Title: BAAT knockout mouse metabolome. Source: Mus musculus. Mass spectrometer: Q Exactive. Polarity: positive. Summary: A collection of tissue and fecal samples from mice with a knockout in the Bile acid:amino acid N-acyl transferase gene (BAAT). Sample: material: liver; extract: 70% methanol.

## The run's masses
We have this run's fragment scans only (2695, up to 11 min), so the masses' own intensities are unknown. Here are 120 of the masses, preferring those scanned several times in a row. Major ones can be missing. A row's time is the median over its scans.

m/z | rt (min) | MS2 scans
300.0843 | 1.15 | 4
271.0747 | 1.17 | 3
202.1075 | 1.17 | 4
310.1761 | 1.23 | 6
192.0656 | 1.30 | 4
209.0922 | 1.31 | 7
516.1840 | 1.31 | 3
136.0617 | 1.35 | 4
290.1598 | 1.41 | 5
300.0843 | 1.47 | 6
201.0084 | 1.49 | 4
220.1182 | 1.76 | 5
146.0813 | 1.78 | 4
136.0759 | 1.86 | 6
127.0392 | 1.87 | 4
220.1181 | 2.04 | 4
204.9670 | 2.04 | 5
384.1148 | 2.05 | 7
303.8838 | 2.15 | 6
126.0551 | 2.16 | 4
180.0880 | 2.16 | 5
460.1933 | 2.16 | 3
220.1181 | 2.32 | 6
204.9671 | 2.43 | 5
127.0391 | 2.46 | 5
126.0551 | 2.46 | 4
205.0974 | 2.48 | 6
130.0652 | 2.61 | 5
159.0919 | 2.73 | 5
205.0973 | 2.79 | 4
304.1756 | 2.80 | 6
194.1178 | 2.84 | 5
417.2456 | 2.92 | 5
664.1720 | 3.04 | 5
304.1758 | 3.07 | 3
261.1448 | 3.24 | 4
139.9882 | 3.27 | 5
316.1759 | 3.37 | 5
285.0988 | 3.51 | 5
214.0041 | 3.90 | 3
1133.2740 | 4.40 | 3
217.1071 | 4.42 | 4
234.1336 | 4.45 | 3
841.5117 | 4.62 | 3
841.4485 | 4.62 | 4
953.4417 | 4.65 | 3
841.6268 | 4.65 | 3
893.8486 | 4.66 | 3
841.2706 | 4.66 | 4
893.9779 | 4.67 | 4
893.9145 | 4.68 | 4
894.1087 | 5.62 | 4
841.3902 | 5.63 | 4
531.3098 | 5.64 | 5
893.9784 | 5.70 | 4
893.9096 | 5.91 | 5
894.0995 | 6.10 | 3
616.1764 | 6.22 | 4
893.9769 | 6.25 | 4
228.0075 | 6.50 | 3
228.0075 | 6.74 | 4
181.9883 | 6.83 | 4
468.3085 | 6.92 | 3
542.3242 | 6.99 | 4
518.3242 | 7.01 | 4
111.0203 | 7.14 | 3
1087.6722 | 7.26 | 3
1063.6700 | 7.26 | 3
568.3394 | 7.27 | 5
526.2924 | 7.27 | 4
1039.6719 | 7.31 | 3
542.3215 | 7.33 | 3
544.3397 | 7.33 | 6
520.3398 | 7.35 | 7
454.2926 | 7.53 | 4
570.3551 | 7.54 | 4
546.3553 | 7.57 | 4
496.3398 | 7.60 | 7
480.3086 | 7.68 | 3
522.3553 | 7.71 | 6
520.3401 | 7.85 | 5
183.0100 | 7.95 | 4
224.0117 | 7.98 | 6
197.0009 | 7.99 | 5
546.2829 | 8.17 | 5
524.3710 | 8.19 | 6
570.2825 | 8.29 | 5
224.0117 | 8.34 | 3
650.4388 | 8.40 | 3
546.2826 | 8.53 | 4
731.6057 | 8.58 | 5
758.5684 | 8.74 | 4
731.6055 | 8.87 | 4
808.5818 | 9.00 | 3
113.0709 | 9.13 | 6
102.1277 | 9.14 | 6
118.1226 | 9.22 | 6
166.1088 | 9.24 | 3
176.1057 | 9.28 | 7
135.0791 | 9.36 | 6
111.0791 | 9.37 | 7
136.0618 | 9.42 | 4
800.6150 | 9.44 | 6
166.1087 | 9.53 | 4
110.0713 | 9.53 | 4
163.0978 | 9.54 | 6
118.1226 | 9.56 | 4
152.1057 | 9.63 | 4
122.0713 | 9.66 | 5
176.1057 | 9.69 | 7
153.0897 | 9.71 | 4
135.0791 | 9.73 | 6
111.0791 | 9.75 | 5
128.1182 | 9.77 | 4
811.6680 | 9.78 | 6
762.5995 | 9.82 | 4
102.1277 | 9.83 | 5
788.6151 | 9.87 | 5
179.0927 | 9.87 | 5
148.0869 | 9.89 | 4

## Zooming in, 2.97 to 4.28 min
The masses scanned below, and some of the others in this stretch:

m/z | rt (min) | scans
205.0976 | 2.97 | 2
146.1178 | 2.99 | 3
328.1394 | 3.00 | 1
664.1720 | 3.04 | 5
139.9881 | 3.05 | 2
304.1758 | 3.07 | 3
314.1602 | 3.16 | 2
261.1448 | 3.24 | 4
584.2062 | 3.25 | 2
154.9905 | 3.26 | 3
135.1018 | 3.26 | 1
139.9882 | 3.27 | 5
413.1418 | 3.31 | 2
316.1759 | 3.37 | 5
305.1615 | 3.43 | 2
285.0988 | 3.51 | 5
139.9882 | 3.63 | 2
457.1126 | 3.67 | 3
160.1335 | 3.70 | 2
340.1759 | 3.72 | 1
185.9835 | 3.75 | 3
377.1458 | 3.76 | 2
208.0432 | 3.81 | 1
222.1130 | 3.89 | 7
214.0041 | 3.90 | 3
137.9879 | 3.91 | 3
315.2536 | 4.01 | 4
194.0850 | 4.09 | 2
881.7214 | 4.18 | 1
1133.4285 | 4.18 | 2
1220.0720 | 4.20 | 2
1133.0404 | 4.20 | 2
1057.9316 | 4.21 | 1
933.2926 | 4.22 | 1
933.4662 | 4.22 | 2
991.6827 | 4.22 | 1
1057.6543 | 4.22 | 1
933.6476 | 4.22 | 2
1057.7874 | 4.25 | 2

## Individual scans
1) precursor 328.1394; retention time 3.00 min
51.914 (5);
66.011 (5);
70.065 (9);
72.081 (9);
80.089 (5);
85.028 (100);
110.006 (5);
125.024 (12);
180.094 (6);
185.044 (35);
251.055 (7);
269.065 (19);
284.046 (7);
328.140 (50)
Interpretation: The ion is C15H22NO7+. (p = 0.98).
Annotated peaks: 328.140 = C15H22NO7+ precursor; 269.065 = C12H13O7+ (loss of C3H9N); 251.055 = C12H11O6+; 185.044 = C8H9O5+; 125.024 = C6H5O3+; 85.028 = C4H5O2+; 72.081 = C4H10N+; 70.065 = C4H8N+

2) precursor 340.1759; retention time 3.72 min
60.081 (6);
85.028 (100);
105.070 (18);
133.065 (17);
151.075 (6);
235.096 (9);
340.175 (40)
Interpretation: The ion is C17H26NO6+. (p = 1.00). Class: Fatty Acyls.
Annotated peaks: 340.175 = C17H26NO6+ precursor; 235.096 = C13H15O4+; 151.075 = C9H11O2+; 133.065 = C9H9O+; 105.070 = C8H9+; 85.028 = C4H5O2+; 60.081 = C3H10N+

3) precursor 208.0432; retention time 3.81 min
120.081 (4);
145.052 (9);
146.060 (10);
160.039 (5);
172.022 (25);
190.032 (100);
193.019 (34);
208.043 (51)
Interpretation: Ion formula probably C10H10NO2S+. (p = 0.62).
Annotated peaks: 208.043 = C10H10NO2S+ precursor; 193.019 = C9H7NO2S+•; 190.032 = C10H8NOS+ (loss of H2O); 172.022 = C10H6NS+ (loss of 2 H2O); 160.039 = C9H6NO2+ (loss of CH4S); 146.060 = C9H8NO+ (loss of CH2OS)

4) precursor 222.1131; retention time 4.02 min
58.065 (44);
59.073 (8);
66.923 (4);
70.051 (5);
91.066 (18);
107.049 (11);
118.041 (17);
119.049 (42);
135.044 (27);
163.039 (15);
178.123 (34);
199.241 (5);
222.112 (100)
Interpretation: The ion is C12H16NO3+. (p = 1.00).
Annotated peaks: 222.112 = C12H16NO3+ precursor; 178.123 = C11H16NO+ (loss of CO2); 163.039 = C9H7O3+ (loss of C3H9N); 135.044 = C8H7O2+ (loss of C4H9NO); 119.049 = C8H7O+; 118.041 = C8H6O+•; 107.049 = C7H7O+; 58.065 = C3H8N+

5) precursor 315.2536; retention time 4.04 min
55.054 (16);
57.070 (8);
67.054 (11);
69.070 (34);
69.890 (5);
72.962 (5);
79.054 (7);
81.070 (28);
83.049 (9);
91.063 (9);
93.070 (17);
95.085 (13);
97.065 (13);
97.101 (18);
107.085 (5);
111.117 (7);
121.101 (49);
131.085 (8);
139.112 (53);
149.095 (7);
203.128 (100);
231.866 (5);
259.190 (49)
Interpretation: Dibutyl sebacate, C18H34O4, [M+H]+, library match (level 2). SMILES CCCCOC(=O)CCCCCCCCC(=O)OCCCC. Class: Fatty Acyls.
Annotated peaks: 259.190 = C14H27O4+ from *OC(=O)CCCCCCCCC(=O)OCCCC; 203.128 = C10H19O4+; 149.095 = C10H13O+; 139.112 = C9H15O+; 131.085 = C10H11+; 121.101 = C9H13+; 111.117 = C8H15+; 107.085 = C8H11+; 97.101 = C7H13+; 97.065 = C6H9O+; 95.085 = C7H11+; 93.070 = C7H9+; 83.049 = C5H7O+; 81.070 = C6H9+; 79.054 = C6H7+; 69.070 = C5H9+; 67.054 = C5H7+; 57.070 = C4H9+ from *CCCC; 55.054 = C4H7+

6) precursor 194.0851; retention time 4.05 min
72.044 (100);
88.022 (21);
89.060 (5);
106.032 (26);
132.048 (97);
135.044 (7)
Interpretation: Likely formula C7H15NO3S ([M+H]+, ion C7H16NO3S+). (p = 0.94).
Annotated peaks: 132.048 = C5H10NOS+ (loss of C2H6O2); 106.032 = C3H8NOS+ (loss of C4H8O2); 89.060 = C4H9O2+; 88.022 = C3H6NS+; 72.044 = C3H6NO+
Ranked candidates for C7H15NO3S [M+H]+: CN(C)C(=S)OCCOCCO (in silico), p=0.10; CC(OCCO)SC(=O)N(C)C (in silico), p=0.03; something else, p=0.87

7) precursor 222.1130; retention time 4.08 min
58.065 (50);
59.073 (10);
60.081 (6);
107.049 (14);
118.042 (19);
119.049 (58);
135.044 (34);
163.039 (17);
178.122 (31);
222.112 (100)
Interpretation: The ion is C12H16NO3+. (p = 1.00).
Annotated peaks: 222.112 = C12H16NO3+ precursor; 178.122 = C11H16NO+ (loss of CO2); 163.039 = C9H7O3+ (loss of C3H9N); 135.044 = C8H7O2+ (loss of C4H9NO); 119.049 = C8H7O+; 118.042 = C8H6O+•; 107.049 = C7H7O+; 60.081 = C3H10N+; 58.065 = C3H8N+

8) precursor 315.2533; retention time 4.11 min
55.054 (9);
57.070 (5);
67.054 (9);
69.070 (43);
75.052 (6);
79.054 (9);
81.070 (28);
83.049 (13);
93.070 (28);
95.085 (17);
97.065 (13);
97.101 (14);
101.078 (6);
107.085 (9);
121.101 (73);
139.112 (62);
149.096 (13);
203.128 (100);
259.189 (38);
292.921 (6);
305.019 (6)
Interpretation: Neutral formula C18H34O4 ([M+H]+); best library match Dibutyl sebacate, SMILES CCCCOC(=O)CCCCCCCCC(=O)OCCCC. (Lipids and lipid-like molecules > Fatty Acyls).
Annotated peaks: 203.128 = C10H19O4+; 149.096 = C10H13O+; 139.112 = C9H15O+; 121.101 = C9H13+; 107.085 = C8H11+; 97.101 = C7H13+; 97.065 = C6H9O+; 95.085 = C7H11+; 93.070 = C7H9+; 83.049 = C5H7O+; 81.070 = C6H9+; 79.054 = C6H7+; 69.070 = C5H9+; 67.054 = C5H7+; 57.070 = C4H9+ from *CCCC; 55.054 = C4H7+

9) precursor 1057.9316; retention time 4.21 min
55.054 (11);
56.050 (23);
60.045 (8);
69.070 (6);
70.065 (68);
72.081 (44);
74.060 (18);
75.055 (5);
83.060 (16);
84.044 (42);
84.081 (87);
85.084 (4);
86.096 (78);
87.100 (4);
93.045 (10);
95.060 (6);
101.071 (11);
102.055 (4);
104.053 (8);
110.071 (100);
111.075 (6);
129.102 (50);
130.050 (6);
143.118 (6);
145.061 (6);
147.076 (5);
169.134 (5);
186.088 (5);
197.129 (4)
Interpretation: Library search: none. No formula scored well. Small ions: 169.134 C9H17N2O+, 145.061 C5H9N2O3+, 143.118 C7H15N2O+, 130.050 C5H8NO3+, 110.071 C5H8N3+, 101.071 C4H9N2O+, 95.060 C5H7N2+, 93.045 C5H5N2+, 86.096 C5H12N+, 84.081 C5H10N+, 84.044 C4H6NO+, 83.060 C4H7N2+, 75.055 C2H7N2O+, 74.060 C3H8NO+, 72.081 C4H10N+, 70.065 C4H8N+, 69.070 C5H9+, 60.045 C2H6NO+, 56.050 C3H6N+, 55.054 C4H7+.

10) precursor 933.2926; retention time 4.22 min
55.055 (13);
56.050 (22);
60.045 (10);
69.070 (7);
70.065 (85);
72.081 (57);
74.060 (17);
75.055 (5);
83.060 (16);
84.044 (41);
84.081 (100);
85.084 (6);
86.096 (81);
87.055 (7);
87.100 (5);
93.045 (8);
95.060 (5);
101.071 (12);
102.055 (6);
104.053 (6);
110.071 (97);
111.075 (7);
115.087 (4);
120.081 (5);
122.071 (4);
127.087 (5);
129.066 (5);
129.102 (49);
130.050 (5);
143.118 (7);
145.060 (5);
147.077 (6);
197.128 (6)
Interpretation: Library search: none. No formula scored well. Small ions: 147.077 C5H11N2O3+, 143.118 C7H15N2O+, 127.087 C6H11N2O+, 110.071 C5H8N3+, 102.055 C4H8NO2+, 101.071 C4H9N2O+, 93.045 C5H5N2+, 87.055 C3H7N2O+, 86.096 C5H12N+, 84.081 C5H10N+, 84.044 C4H6NO+, 83.060 C4H7N2+, 75.055 C2H7N2O+, 74.060 C3H8NO+, 72.081 C4H10N+, 70.065 C4H8N+, 69.070 C5H9+, 60.045 C2H6NO+, 56.050 C3H6N+, 55.055 C4H7+.

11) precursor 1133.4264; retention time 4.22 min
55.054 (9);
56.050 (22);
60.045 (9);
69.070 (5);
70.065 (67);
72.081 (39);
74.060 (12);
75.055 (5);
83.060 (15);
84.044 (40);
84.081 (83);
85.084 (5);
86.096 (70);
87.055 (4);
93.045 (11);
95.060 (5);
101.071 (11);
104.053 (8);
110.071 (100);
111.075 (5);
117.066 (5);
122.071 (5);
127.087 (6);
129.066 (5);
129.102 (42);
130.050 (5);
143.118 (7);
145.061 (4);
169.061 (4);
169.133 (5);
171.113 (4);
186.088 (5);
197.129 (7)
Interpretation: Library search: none. No formula scored well. Small ions: 169.133 C9H17N2O+, 143.118 C7H15N2O+, 127.087 C6H11N2O+, 110.071 C5H8N3+, 101.071 C4H9N2O+, 95.060 C5H7N2+, 93.045 C5H5N2+, 86.096 C5H12N+, 84.081 C5H10N+, 84.044 C4H6NO+, 83.060 C4H7N2+, 74.060 C3H8NO+, 72.081 C4H10N+, 70.065 C4H8N+, 69.070 C5H9+, 60.045 C2H6NO+, 56.050 C3H6N+, 55.054 C4H7+.

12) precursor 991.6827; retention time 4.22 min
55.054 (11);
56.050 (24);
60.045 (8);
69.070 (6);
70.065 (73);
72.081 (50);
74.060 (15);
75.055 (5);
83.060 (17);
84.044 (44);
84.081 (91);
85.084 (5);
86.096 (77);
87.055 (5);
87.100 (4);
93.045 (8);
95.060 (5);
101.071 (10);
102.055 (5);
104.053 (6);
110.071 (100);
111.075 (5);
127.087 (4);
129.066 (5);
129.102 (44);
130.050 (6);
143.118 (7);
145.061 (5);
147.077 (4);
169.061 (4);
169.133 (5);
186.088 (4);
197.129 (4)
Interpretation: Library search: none. No formula scored well. Small ions: 143.118 C7H15N2O+, 130.050 C5H8NO3+, 110.071 C5H8N3+, 102.055 C4H8NO2+, 101.071 C4H9N2O+, 95.060 C5H7N2+, 93.045 C5H5N2+, 87.055 C3H7N2O+, 86.096 C5H12N+, 84.081 C5H10N+, 84.044 C4H6NO+, 83.060 C4H7N2+, 74.060 C3H8NO+, 72.081 C4H10N+, 70.065 C4H8N+, 69.070 C5H9+, 60.045 C2H6NO+, 56.050 C3H6N+, 55.054 C4H7+.

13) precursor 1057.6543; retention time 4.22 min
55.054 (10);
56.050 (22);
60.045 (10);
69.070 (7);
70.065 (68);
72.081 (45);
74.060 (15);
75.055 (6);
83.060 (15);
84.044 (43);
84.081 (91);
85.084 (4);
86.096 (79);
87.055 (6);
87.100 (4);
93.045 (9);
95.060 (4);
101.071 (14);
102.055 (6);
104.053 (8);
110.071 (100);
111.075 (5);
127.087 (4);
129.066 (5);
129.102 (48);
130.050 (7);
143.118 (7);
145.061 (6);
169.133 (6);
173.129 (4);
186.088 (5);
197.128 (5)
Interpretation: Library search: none. No formula scored well. Small ions: 169.133 C9H17N2O+, 145.061 C5H9N2O3+, 143.118 C7H15N2O+, 130.050 C5H8NO3+, 110.071 C5H8N3+, 102.055 C4H8NO2+, 101.071 C4H9N2O+, 93.045 C5H5N2+, 87.055 C3H7N2O+, 86.096 C5H12N+, 84.081 C5H10N+, 84.044 C4H6NO+, 83.060 C4H7N2+, 75.055 C2H7N2O+, 74.060 C3H8NO+, 72.081 C4H10N+, 70.065 C4H8N+, 69.070 C5H9+, 60.045 C2H6NO+, 56.050 C3H6N+, 55.054 C4H7+.

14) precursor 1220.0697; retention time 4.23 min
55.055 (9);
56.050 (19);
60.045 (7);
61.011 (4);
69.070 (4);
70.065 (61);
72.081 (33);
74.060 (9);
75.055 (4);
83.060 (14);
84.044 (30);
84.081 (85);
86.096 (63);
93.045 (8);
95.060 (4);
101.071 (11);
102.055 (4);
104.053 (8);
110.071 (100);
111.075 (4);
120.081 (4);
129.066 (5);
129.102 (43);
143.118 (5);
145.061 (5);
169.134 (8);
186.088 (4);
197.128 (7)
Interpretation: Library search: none. No formula scored well. Small ions: 169.134 C9H17N2O+, 145.061 C5H9N2O3+, 143.118 C7H15N2O+, 110.071 C5H8N3+, 101.071 C4H9N2O+, 93.045 C5H5N2+, 86.096 C5H12N+, 84.081 C5H10N+, 84.044 C4H6NO+, 83.060 C4H7N2+, 74.060 C3H8NO+, 72.081 C4H10N+, 70.065 C4H8N+, 60.045 C2H6NO+, 56.050 C3H6N+, 55.055 C4H7+.

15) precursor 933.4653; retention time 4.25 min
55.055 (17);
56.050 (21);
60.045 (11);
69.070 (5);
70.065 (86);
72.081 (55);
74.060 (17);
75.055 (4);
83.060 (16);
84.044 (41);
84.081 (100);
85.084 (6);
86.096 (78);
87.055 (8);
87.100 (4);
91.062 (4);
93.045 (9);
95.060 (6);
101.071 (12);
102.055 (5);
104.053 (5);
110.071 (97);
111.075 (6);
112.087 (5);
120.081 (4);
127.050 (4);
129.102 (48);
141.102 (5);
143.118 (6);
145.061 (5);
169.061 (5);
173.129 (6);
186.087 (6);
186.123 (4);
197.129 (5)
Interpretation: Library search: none. No formula scored well. Small ions: 173.129 C8H17N2O2+, 143.118 C7H15N2O+, 110.071 C5H8N3+, 101.071 C4H9N2O+, 95.060 C5H7N2+, 93.045 C5H5N2+, 87.055 C3H7N2O+, 86.096 C5H12N+, 84.081 C5H10N+, 84.044 C4H6NO+, 83.060 C4H7N2+, 74.060 C3H8NO+, 72.081 C4H10N+, 70.065 C4H8N+, 69.070 C5H9+, 60.045 C2H6NO+, 56.050 C3H6N+, 55.055 C4H7+.

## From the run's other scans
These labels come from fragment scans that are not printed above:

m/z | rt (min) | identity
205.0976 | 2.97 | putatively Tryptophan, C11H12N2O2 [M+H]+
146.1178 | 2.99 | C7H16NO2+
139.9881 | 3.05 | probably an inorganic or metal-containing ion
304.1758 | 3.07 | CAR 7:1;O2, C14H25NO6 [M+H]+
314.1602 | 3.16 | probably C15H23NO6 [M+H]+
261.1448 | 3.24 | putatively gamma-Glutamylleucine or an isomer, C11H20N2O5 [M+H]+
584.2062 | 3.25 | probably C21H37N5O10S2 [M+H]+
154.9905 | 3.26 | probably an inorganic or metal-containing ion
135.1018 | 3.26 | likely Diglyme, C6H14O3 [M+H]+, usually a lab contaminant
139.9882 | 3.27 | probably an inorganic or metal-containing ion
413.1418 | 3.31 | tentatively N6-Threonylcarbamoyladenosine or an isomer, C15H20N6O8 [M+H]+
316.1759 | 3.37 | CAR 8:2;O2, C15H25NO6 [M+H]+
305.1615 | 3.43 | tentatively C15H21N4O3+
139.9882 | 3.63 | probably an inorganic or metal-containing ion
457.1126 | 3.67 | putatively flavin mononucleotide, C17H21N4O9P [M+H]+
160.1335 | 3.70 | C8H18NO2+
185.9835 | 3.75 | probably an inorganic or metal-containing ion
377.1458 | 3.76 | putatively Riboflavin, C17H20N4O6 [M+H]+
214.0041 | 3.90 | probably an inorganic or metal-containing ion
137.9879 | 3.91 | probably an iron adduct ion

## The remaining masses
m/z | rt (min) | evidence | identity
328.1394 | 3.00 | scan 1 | C15H22NO7+
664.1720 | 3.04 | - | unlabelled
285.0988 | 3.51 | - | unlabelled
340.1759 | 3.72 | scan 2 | C17H26NO6+
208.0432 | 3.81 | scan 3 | tentatively C10H10NO2S+
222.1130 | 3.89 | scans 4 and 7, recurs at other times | C12H16NO3+ (perhaps background, or a peak's tail)
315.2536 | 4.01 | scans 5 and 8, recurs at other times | putatively Dibutyl sebacate, C18H34O4 [M+H]+, usually a lab contaminant (perhaps background, or a peak's tail)
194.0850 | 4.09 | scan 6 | probably C7H15NO3S [M+H]+
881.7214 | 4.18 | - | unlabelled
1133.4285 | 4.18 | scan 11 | unlabelled
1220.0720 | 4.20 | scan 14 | unlabelled
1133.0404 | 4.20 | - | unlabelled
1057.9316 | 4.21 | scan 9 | unlabelled
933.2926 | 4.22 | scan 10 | unlabelled
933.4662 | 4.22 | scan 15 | unlabelled
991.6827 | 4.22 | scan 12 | unlabelled
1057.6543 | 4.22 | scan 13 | unlabelled
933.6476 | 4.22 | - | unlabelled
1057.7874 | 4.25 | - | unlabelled